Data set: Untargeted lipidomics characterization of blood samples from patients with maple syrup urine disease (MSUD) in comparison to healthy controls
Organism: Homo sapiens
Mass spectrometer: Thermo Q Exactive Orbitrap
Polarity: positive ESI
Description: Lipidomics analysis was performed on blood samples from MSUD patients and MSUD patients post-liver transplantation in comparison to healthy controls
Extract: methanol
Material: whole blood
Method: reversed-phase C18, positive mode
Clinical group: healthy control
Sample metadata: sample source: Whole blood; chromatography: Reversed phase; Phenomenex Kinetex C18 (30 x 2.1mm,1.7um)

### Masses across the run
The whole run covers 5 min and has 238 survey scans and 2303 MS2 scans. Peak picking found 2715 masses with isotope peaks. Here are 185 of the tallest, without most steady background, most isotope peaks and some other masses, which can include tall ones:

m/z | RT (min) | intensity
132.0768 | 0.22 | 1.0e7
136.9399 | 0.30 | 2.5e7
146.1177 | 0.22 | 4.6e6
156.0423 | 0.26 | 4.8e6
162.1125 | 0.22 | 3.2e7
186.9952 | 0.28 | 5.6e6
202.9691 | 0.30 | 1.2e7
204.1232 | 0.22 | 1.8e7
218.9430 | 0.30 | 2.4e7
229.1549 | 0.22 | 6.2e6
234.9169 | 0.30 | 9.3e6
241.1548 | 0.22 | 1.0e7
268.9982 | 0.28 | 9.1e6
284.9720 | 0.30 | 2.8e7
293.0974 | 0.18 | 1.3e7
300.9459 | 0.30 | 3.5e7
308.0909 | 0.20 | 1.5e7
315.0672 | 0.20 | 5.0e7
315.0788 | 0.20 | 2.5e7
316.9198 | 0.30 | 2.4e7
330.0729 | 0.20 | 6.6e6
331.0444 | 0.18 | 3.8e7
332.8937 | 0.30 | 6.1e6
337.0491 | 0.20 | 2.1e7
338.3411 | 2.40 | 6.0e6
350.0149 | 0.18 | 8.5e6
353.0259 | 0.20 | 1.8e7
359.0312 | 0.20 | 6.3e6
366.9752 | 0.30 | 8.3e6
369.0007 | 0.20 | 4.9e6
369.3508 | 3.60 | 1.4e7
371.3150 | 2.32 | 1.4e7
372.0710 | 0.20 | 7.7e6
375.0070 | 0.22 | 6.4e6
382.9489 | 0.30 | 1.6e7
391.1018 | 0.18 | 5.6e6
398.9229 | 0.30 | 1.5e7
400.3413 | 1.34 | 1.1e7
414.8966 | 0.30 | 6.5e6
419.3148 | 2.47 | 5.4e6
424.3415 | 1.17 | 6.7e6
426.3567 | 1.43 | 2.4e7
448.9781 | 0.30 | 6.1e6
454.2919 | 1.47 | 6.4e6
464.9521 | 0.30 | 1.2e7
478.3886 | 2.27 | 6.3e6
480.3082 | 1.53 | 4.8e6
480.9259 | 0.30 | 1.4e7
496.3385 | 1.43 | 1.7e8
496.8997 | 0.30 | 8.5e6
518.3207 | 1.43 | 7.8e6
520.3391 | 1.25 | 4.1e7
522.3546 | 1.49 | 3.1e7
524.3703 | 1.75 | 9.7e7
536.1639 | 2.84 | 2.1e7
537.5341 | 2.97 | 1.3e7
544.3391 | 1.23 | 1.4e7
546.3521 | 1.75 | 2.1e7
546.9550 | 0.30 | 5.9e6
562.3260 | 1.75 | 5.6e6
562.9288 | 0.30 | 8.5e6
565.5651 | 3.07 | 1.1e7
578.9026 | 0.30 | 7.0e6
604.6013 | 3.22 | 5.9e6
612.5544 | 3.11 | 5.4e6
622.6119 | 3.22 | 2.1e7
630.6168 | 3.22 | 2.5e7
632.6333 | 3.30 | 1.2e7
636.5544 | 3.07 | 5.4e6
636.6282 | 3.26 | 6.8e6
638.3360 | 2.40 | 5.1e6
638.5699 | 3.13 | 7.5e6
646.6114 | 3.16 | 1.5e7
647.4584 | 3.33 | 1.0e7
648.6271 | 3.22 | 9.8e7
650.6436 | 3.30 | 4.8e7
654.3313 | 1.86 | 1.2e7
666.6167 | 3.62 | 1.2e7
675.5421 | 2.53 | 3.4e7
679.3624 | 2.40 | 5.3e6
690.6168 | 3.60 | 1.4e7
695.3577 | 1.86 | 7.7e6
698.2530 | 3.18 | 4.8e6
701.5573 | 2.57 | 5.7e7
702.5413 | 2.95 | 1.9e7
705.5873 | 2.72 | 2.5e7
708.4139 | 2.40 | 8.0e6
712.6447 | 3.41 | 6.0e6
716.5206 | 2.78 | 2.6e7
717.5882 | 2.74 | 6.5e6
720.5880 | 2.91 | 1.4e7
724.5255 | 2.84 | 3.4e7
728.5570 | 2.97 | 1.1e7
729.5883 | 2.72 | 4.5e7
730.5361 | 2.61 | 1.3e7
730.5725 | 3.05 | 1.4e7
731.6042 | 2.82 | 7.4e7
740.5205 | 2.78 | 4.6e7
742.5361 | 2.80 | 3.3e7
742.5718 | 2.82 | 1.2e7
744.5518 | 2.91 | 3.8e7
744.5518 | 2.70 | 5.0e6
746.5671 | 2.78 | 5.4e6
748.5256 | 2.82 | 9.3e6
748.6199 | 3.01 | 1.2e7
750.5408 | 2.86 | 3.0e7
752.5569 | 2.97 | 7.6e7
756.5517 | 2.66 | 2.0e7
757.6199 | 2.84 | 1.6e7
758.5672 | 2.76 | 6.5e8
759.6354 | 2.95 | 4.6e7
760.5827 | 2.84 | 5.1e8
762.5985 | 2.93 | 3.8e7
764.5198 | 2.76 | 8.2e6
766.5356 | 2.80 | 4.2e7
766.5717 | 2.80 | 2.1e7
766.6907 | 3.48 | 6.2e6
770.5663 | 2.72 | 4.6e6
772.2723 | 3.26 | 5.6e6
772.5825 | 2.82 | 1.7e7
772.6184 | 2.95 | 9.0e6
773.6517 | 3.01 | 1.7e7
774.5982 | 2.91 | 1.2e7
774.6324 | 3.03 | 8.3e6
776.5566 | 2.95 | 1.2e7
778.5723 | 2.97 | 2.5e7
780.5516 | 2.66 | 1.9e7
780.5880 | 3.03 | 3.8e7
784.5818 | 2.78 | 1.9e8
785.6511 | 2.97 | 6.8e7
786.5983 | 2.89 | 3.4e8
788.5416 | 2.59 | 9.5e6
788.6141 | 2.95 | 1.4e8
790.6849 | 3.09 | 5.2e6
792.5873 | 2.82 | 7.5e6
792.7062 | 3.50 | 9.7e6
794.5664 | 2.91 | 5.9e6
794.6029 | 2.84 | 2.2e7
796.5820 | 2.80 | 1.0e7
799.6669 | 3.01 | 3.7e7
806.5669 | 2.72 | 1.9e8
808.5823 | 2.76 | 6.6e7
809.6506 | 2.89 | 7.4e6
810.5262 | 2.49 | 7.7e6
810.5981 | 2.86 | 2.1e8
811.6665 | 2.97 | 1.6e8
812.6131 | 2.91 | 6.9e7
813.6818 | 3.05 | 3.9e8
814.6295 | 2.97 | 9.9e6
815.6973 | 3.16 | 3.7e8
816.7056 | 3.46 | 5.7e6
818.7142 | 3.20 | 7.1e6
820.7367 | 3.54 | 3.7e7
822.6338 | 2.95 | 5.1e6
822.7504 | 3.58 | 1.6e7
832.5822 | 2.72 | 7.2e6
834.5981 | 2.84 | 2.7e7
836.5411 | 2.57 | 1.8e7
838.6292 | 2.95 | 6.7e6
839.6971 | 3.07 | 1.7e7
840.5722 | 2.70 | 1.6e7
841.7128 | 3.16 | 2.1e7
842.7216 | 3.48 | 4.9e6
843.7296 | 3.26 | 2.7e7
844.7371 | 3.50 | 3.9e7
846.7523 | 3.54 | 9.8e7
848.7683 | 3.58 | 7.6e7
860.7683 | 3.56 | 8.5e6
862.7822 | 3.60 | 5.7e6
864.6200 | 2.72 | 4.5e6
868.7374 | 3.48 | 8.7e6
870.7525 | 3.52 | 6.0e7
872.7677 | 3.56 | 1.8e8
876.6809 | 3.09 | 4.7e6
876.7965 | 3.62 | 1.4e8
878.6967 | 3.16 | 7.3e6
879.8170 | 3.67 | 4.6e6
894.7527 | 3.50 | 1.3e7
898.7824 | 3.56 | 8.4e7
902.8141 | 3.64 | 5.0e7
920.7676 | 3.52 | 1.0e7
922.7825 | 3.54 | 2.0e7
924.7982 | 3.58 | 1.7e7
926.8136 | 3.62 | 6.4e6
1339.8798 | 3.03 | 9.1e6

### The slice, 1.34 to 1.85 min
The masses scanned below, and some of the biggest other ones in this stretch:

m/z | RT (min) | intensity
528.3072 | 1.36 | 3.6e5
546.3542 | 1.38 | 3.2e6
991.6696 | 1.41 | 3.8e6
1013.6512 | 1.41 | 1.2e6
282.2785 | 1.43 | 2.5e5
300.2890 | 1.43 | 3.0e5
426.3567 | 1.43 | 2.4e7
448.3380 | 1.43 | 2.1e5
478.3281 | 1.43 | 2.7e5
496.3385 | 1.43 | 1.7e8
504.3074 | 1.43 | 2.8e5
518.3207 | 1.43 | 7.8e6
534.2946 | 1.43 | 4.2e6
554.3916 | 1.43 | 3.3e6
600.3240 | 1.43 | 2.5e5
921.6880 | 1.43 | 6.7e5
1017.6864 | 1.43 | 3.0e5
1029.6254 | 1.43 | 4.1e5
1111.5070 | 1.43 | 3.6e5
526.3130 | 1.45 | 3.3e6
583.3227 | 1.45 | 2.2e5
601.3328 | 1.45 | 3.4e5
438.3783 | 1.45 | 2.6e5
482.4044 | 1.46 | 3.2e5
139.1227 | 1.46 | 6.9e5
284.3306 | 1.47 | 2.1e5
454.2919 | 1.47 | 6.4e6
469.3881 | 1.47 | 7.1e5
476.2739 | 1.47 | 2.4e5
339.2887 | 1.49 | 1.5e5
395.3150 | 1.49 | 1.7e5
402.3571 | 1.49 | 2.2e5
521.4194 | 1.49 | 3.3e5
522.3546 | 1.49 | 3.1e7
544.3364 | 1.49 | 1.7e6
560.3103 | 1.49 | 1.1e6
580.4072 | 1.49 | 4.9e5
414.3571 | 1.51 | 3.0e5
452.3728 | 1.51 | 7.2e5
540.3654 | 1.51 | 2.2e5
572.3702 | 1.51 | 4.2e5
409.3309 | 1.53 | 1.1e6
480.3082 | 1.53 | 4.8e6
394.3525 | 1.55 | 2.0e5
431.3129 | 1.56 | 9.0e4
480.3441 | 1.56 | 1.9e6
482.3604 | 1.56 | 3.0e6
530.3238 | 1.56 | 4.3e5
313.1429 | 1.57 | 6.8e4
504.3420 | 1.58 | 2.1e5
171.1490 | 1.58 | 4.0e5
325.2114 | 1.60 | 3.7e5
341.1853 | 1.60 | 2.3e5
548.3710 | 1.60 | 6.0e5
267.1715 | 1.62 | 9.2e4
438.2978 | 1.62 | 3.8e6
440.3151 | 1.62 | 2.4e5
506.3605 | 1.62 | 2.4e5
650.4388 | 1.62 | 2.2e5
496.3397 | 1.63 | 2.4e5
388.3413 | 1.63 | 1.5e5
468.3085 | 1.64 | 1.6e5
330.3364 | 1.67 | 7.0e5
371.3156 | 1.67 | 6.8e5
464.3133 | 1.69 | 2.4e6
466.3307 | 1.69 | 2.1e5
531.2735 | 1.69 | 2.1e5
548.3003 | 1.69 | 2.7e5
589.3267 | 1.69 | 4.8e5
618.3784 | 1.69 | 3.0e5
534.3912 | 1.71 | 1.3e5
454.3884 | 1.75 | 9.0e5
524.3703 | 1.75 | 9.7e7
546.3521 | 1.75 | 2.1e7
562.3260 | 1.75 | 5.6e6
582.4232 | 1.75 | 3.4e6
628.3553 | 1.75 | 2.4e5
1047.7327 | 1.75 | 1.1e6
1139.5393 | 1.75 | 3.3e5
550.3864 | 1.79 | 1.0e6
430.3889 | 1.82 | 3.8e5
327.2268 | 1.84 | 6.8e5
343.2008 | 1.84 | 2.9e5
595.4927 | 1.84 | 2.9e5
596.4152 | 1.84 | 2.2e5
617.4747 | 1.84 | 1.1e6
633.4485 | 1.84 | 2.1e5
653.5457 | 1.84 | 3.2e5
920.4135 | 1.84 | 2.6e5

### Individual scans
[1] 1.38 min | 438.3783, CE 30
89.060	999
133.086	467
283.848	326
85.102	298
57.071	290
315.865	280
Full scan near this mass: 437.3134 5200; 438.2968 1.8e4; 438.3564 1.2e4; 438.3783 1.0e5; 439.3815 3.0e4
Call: Ion C23H52NO6+, likely [M+NH4]+ of C23H48O6; structure open. Likely class: Organooxygen compounds.
Possible structures for C23H48O6 [M+NH4]+ (probability): 2-[2-[2-[2-(2-tridecoxyethoxy)ethoxy]ethoxy]ethoxy]ethanol, CCCCCCCCCCCCCOCCOCCOCCOCCOCCO: 28%; none of these: 72%

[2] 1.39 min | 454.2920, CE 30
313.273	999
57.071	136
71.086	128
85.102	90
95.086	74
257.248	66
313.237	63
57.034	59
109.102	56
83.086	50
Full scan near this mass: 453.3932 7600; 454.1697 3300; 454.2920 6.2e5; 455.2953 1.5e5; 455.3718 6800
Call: Fragments are those of a lysophosphatidylethanolamine. Mass fits LPE 16:0, C21H44NO7P, as [M+H]+.

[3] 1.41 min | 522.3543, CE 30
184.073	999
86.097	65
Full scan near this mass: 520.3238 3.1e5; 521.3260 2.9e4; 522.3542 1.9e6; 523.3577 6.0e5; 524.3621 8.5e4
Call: Peaks explained: 184.073 C5H15NO4P+, 86.097 C5H12N+. Composition C26H53NO7P+; not identified further. Likely class: Glycerophospholipids.

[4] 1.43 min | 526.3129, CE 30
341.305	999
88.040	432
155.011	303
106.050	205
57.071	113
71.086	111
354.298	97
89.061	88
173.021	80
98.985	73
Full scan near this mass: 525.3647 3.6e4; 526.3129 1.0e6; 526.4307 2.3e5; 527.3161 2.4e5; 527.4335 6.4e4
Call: Fragments: 341.305 C21H41O3+, 173.021 C3H10O6P+, 155.011 C3H8O5P+, 106.050 C3H8NO3+, 98.985 H4O4P+. [M+H]+ of C24H48NO9P. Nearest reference: LPS 18:0; the fit is partial. Belongs to lysophosphatidylserine.

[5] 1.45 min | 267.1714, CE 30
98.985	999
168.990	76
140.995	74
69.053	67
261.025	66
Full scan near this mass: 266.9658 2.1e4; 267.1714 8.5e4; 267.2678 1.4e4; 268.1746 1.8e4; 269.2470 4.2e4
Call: Composition C12H28O4P+; not identified further. Likely class: Organic phosphoric acids and derivatives.
Possible structures for C12H27O4P [M+H]+ (probability): Tributyl phosphate, CCCCOP(=O)(OCCCC)OCCCC: 34%; Triisobutyl phosphate, CC(C)COP(=O)(OCC(C)C)OCC(C)C: 7%; none of these: 59%

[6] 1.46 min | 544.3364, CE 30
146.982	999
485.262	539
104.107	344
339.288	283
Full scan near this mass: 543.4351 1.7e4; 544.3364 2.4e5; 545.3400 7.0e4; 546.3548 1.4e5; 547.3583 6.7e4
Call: Appears at about the same time as scan 3, and the two masses fit one molecule, C26H52NO7P, as [M+H]+ there and [M+Na]+ here. [M+Na]+ of LPC 18:1, C26H52NO7P. This ion alone may not settle the call.

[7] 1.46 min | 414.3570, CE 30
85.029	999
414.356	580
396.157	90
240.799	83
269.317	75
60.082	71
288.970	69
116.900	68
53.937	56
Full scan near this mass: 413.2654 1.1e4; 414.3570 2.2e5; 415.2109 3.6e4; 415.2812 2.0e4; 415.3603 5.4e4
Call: Formula candidates: C24H48NO4+ 0.78.

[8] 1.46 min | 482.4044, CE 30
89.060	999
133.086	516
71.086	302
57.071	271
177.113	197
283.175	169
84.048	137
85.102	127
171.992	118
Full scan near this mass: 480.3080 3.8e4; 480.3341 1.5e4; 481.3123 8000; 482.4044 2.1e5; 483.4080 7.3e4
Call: Ion C25H56NO7+, likely [M+NH4]+ of C25H52O7; structure open. Likely class: Organooxygen compounds.

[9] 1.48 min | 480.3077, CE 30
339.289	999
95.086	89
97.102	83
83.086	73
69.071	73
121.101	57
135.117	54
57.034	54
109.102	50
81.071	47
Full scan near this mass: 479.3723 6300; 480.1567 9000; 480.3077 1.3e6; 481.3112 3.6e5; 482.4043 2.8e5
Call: Fragments are those of a lysophosphatidylethanolamine. Mass fits LPE 18:1, C23H46NO7P, as [M+H]+.

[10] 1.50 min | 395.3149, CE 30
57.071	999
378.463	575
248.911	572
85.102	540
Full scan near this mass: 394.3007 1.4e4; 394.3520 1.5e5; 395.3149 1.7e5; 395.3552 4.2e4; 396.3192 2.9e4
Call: Composition C24H43O4+; not identified further.

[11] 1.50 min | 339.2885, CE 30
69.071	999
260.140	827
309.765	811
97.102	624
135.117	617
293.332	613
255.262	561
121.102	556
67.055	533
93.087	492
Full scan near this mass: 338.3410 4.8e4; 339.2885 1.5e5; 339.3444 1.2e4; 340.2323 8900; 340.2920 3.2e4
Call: Appears at about the same time as scan 6, whose fragments include this mass, so it may be a piece broken off in the ion source. Going by this scan only: Composition C21H39O3+; not identified further.

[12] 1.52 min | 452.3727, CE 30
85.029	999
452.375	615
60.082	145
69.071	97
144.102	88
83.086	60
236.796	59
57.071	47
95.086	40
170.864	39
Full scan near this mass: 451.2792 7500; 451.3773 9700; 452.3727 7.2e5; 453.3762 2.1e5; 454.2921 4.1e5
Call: Composition C27H50NO4+; not identified further. Likely class: Fatty Acyls.

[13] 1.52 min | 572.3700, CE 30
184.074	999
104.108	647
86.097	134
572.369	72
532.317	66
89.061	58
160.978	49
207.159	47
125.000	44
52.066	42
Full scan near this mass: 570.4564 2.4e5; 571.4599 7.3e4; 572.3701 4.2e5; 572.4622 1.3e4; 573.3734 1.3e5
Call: Fragments are those of a lysophosphatidylcholine. Mass fits LPC 22:4, C30H54NO7P, as [M+H]+.

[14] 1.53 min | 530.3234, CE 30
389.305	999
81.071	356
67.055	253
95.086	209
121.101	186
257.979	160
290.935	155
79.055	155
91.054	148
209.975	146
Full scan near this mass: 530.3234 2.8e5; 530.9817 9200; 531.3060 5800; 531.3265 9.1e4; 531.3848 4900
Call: Level 3: LPE 22:4 | C27H48NO7P | [M+H]+.

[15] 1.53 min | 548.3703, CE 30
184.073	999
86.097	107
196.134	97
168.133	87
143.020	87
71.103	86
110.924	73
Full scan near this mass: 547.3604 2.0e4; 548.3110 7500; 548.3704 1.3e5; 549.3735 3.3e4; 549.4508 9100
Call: A weak lead: LPC 20:2 or its isomer PC O-20:2, C28H54NO7P, [M+H]+.

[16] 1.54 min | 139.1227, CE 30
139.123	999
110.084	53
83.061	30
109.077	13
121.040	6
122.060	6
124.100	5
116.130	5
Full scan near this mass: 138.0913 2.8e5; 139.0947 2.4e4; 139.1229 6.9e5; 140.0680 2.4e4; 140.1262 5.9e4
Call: Ion C8H15N2+, likely [M+H]+ of C8H14N2; structure open.

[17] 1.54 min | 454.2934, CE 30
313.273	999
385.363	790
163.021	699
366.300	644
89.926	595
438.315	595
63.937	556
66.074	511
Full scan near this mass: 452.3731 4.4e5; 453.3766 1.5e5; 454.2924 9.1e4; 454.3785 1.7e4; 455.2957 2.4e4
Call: [M+H]+ of LPE 16:0, C21H44NO7P (rule-based lipid annotation).

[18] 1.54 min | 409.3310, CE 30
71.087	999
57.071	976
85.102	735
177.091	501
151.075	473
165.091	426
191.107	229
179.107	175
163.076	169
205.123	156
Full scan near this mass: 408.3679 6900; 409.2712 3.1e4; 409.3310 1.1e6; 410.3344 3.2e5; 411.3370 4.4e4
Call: Tentative composition C25H45O4+. This ion alone may not settle the call.

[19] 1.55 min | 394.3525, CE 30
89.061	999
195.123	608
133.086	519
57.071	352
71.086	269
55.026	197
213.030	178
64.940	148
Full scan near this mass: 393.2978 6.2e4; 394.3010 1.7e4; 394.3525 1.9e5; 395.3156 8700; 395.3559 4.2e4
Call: Fragment formulas: 195.123 C8H19O5+, 71.086 C5H11+, 57.071 C4H9+. Ion C21H48NO5+, likely [M+NH4]+ of C21H44O5; structure open. Likely class: Organooxygen compounds.

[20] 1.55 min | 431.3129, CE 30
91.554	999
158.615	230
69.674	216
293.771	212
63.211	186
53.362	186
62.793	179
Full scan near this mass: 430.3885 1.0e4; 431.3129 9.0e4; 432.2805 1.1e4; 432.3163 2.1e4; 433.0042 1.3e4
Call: Composition C25H44NaO4+; not identified further. This ion alone may not settle the call. Much of the strong signal is not assigned to this ion.

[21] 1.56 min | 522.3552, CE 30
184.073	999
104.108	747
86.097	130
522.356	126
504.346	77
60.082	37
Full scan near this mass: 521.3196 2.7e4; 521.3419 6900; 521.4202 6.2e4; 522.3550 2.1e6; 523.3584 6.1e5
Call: Comes out with scan 6, and together they fit one molecule, C26H52NO7P, as [M+Na]+ there and [M+H]+ here. LPC 18:1, C26H52NO7P, [M+H]+; lysophosphatidylcholine by its class-specific fragments.

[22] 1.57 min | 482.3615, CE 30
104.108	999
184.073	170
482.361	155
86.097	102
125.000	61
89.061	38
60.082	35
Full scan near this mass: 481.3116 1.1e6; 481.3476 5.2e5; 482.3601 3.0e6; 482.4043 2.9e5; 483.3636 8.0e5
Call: C24H52NO6P, seen as [M+H]+: LPC O-16:0. Compound class: ether lysophosphatidylcholine.

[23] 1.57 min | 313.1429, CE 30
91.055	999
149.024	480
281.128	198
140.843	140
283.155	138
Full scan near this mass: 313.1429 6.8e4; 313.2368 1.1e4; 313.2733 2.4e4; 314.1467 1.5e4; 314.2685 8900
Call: [M+H]+ of C19H20O4: Benzyl butyl phthalate, CCCCOC(=O)c1ccccc1C(=O)OCc1ccccc1, or an isomer much like it. Likely class: Benzene and substituted derivatives.

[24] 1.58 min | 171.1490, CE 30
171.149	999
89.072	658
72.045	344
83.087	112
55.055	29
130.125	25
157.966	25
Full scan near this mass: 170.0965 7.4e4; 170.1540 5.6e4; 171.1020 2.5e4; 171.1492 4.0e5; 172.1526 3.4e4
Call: Ion C9H19N2O+, likely [M+H]+ of C9H18N2O; structure open.
Possible structures for C9H18N2O [M+H]+ (probability): 3-Cyclohexyl-1,1-dimethylurea, CN(C)C(=O)NC1CCCCC1: 28%; none of these: 72%

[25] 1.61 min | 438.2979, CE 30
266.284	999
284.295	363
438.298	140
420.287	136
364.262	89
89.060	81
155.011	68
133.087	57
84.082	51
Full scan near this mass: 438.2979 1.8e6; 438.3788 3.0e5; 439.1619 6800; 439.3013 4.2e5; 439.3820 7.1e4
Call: Assigned product ions: 420.287 C21H43NO5P+, 284.295 C18H38NO+, 266.284 C18H36N+. LPE O-16:1, C21H44NO6P, [M+H]+ (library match). Compound class: ether lysophosphatidylethanolamine.

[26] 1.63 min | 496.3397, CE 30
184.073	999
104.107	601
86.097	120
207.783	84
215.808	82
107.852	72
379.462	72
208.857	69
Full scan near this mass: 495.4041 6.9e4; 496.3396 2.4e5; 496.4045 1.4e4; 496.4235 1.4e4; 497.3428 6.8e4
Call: Lipid: LPC 16:0 (C24H50NO7P, [M+H]+).

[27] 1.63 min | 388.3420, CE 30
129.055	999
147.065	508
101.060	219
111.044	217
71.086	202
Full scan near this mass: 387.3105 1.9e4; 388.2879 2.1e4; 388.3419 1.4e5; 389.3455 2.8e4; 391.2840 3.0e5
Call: Assigned product ions: 147.065 C6H11O4+, 129.055 C6H9O3+, 111.044 C6H7O2+, 101.060 C5H9O2+. Composition C22H46NO4+; not identified further. Likely class: Fatty Acyls.

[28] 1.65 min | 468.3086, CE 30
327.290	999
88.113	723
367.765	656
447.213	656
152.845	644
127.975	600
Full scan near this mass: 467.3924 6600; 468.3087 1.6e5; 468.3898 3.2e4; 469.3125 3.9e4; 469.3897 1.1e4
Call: Assigned product ions: 327.290 C20H39O3+, 88.113 C5H14N+. LPE 17:0, C22H46NO7P, [M+H]+; lysophosphatidylethanolamine by its class-specific fragments.

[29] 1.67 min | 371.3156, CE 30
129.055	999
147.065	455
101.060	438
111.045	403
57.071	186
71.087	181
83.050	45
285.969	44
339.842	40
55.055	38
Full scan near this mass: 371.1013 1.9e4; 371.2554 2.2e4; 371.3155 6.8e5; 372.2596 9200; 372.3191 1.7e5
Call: Neutral formula C22H42O4 ([M+H]+); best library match Di(2-ethylhexyl) adipate, SMILES O=C(CCCCC(=O)OCC(CC)CCCC)OCC(CC)CCCC. Class: Lipids and lipid-like molecules > Fatty Acyls.

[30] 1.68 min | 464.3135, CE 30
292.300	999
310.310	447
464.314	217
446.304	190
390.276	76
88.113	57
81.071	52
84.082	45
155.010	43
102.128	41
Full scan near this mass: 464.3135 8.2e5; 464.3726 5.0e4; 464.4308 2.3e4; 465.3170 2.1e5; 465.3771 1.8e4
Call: Peaks explained: 446.304 C23H45NO5P+, 310.310 C20H40NO+, 292.300 C20H38N+. Ion C23H47NO6P+, likely [M+H]+ of C23H46NO6P; structure open. Likely class: Glycerophospholipids.
Possible structures for C23H46NO6P [M+H]+ (probability): CCCCCC=CCC=CCCCCCCCCNCCOP(=O)(O)OCC(O)CO (in silico): 13%; none of these: 87%

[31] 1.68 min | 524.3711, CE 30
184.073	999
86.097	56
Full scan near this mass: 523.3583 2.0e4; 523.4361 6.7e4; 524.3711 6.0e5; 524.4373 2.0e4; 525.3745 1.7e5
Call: Composition C26H55NO7P+; not identified further. Likely class: Glycerophospholipids.

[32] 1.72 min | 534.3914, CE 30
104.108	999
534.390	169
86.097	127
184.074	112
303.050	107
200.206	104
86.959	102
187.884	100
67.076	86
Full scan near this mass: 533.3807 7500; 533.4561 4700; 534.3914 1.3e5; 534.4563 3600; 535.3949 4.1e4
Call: Fragment formulas: 184.074 C5H15NO4P+, 104.108 C5H14NO+, 86.097 C5H12N+. Composition C28H57NO6P+; not identified further. Likely class: Glycerophospholipids.

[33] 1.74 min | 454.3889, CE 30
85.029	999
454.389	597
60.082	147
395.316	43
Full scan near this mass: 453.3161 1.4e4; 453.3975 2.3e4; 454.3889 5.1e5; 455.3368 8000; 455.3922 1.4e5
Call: acylcarnitine; CAR 20:1; C27H51NO4; [M+H]+. Double-bond position and branching are not determined.

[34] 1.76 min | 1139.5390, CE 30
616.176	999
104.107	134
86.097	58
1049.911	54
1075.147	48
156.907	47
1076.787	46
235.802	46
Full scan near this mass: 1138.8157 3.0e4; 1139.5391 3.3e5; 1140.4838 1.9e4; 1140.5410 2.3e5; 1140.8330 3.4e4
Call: Unassigned.

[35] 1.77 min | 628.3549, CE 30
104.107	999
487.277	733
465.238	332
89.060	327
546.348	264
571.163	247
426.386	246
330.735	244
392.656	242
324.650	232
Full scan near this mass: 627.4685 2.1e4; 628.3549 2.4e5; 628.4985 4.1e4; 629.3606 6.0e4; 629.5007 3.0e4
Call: No annotation.

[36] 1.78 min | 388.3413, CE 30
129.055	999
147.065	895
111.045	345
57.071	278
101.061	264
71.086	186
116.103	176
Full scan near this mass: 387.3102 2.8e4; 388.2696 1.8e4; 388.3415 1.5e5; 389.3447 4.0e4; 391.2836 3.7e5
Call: Assigned product ions: 147.065 C6H11O4+, 129.055 C6H9O3+. Composition C22H46NO4+; not identified further. Likely class: Fatty Acyls.

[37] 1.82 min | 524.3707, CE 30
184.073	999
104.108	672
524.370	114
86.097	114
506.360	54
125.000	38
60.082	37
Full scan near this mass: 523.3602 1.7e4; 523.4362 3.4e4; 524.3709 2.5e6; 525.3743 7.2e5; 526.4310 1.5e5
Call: Assigned product ions: 184.073 C5H15NO4P+, 104.108 C5H14NO+, 86.097 C5H12N+. Level 3: LPC 18:0 | C26H54NO7P | [M+H]+.

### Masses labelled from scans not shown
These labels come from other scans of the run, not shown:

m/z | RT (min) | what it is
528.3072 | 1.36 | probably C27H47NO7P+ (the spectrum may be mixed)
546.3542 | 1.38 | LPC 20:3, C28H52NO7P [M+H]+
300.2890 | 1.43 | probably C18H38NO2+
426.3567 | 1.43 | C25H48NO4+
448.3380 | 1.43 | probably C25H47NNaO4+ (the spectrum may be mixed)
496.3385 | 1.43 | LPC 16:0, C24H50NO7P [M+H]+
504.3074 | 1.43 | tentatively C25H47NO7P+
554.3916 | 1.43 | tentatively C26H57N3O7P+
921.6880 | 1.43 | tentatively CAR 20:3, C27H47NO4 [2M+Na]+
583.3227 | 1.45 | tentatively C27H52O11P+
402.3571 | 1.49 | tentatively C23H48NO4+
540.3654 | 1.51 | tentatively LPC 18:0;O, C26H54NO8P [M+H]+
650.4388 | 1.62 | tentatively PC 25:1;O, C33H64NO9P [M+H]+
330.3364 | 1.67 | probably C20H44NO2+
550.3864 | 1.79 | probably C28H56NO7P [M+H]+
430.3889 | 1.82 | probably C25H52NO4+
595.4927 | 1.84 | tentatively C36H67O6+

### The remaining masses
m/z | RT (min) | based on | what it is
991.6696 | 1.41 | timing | probably [2M+H]+ of the molecule that gives 496.3385 (LPC 16:0)
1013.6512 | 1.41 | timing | probably [2M+Na]+ of the molecule that gives 496.3385 (LPC 16:0)
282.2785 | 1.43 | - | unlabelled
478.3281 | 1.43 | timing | probably [M+H-H2O]+ of the molecule that gives 496.3385 (LPC 16:0)
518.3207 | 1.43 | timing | probably [M+Na]+ of the molecule that gives 496.3385 (LPC 16:0)
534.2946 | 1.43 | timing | probably [M+K]+ of the molecule that gives 496.3385 (LPC 16:0)
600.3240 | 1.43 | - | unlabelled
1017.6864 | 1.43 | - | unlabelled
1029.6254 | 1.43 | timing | probably [2M+K]+ of the molecule that gives 496.3385 (LPC 16:0)
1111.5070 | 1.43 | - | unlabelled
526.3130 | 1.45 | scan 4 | tentatively LPS 18:0 or an isomer, C24H48NO9P [M+H]+
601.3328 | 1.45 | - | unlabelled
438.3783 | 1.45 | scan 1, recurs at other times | probably C23H48O6 [M+NH4]+ (perhaps background, or a peak's tail)
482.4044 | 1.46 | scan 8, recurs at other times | probably C25H52O7 [M+NH4]+ (perhaps background, or a peak's tail)
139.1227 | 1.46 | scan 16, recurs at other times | probably C8H14N2 [M+H]+ (perhaps background, or a peak's tail)
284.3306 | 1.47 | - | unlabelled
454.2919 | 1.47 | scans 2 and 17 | LPE 16:0, C21H44NO7P [M+H]+
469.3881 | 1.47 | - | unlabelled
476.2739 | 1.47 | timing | probably [M+Na]+ of the molecule that gives 454.2919 (LPE 16:0)
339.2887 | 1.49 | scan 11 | C21H39O3+
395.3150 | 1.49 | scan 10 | C24H43O4+
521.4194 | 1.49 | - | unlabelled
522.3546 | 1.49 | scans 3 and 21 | LPC 18:1, C26H52NO7P [M+H]+
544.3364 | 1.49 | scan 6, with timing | probably [M+Na]+ of the molecule that gives 522.3546 (LPC 18:1)
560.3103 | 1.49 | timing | probably [M+K]+ of the molecule that gives 522.3546 (LPC 18:1)
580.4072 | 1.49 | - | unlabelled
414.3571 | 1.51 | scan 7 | unlabelled
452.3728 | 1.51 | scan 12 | C27H50NO4+
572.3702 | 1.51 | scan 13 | LPC 22:4, C30H54NO7P [M+H]+
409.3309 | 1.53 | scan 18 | tentatively C25H45O4+
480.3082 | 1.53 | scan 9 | LPE 18:1, C23H46NO7P [M+H]+
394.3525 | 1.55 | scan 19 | probably C21H44O5 [M+NH4]+
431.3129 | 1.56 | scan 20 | probably C25H44NaO4+ (the spectrum may be mixed)
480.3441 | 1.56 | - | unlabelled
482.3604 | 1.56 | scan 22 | putatively LPC O-16:0, C24H52NO6P [M+H]+
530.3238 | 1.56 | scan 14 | LPE 22:4, C27H48NO7P [M+H]+
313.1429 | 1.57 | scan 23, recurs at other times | Benzyl butyl phthalate or an isomer, C19H20O4 [M+H]+, usually a lab contaminant (perhaps background, or a peak's tail)
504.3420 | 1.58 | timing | probably [M+Na]+ of the molecule that gives 482.3604 (putatively LPC O-16:0)
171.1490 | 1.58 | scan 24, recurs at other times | probably C9H18N2O [M+H]+ (perhaps background, or a peak's tail)
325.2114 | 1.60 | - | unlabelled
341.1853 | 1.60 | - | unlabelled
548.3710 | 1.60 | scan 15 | tentatively LPC 20:2 or its isomer PC O-20:2, C28H54NO7P [M+H]+
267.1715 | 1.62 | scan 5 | C12H28O4P+
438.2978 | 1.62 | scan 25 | putatively LPE O-16:1, C21H44NO6P [M+H]+
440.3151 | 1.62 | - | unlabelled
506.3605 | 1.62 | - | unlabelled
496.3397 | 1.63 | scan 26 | LPC 16:0, C24H50NO7P [M+H]+
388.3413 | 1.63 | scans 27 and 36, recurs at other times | C22H46NO4+ (perhaps background, or a peak's tail)
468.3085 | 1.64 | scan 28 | LPE 17:0, C22H46NO7P [M+H]+
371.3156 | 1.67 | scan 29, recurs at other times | putatively Di(2-ethylhexyl) adipate, C22H42O4 [M+H]+, usually a lab contaminant (perhaps background, or a peak's tail)
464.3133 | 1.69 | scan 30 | probably C23H46NO6P [M+H]+
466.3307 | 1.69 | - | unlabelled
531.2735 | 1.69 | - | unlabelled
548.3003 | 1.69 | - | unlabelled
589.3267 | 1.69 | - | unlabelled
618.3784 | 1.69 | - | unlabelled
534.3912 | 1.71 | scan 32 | C28H57NO6P+
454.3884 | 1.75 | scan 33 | CAR 20:1, C27H51NO4 [M+H]+
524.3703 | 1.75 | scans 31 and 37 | LPC 18:0, C26H54NO7P [M+H]+
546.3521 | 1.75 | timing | probably [M+Na]+ of the molecule that gives 524.3703 (LPC 18:0)
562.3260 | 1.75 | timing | probably [M+K]+ of the molecule that gives 524.3703 (LPC 18:0)
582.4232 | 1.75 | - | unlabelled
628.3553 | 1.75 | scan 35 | unlabelled
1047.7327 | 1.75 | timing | probably [2M+H]+ of the molecule that gives 524.3703 (LPC 18:0)
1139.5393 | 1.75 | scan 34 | unlabelled
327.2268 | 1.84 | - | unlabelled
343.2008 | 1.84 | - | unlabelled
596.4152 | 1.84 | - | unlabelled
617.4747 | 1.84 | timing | probably [M+Na]+ of the molecule that gives 595.4927 (tentatively C36H66O6)
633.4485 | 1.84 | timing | probably [M+K]+ of the molecule that gives 595.4927 (tentatively C36H66O6)
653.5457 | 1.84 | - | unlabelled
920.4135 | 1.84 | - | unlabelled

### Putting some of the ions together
- At 1.43 min, 7 masses probably come from one molecule, LPC 16:0 (C24H50NO7P): 496.3385 [M+H]+, 518.3207 [M+Na]+, 534.2946 [M+K]+, 478.3281 [M+H-H2O]+, 991.6696 [2M+H]+, 1013.6512 [2M+Na]+ and 1029.6254 [2M+K]+.
- At 1.47 min, 2 masses probably come from one molecule, LPE 16:0 (C21H44NO7P): 454.2919 [M+H]+ and 476.2739 [M+Na]+.
- At 1.49 min, 3 masses probably come from one molecule, LPC 18:1 (C26H52NO7P): 522.3546 [M+H]+, 544.3364 [M+Na]+ and 560.3103 [M+K]+.
- At 1.56 min, 2 masses probably come from one molecule, putatively LPC O-16:0 (C24H52NO6P): 482.3604 [M+H]+ and 504.3420 [M+Na]+.
- At 1.75 min, 4 masses probably come from one molecule, LPC 18:0 (C26H54NO7P): 524.3703 [M+H]+, 546.3521 [M+Na]+, 562.3260 [M+K]+ and 1047.7327 [2M+H]+.
- At 1.84 min, 3 masses probably come from one molecule, C36H66O6: 595.4927 [M+H]+, 617.4747 [M+Na]+ and 633.4485 [M+K]+.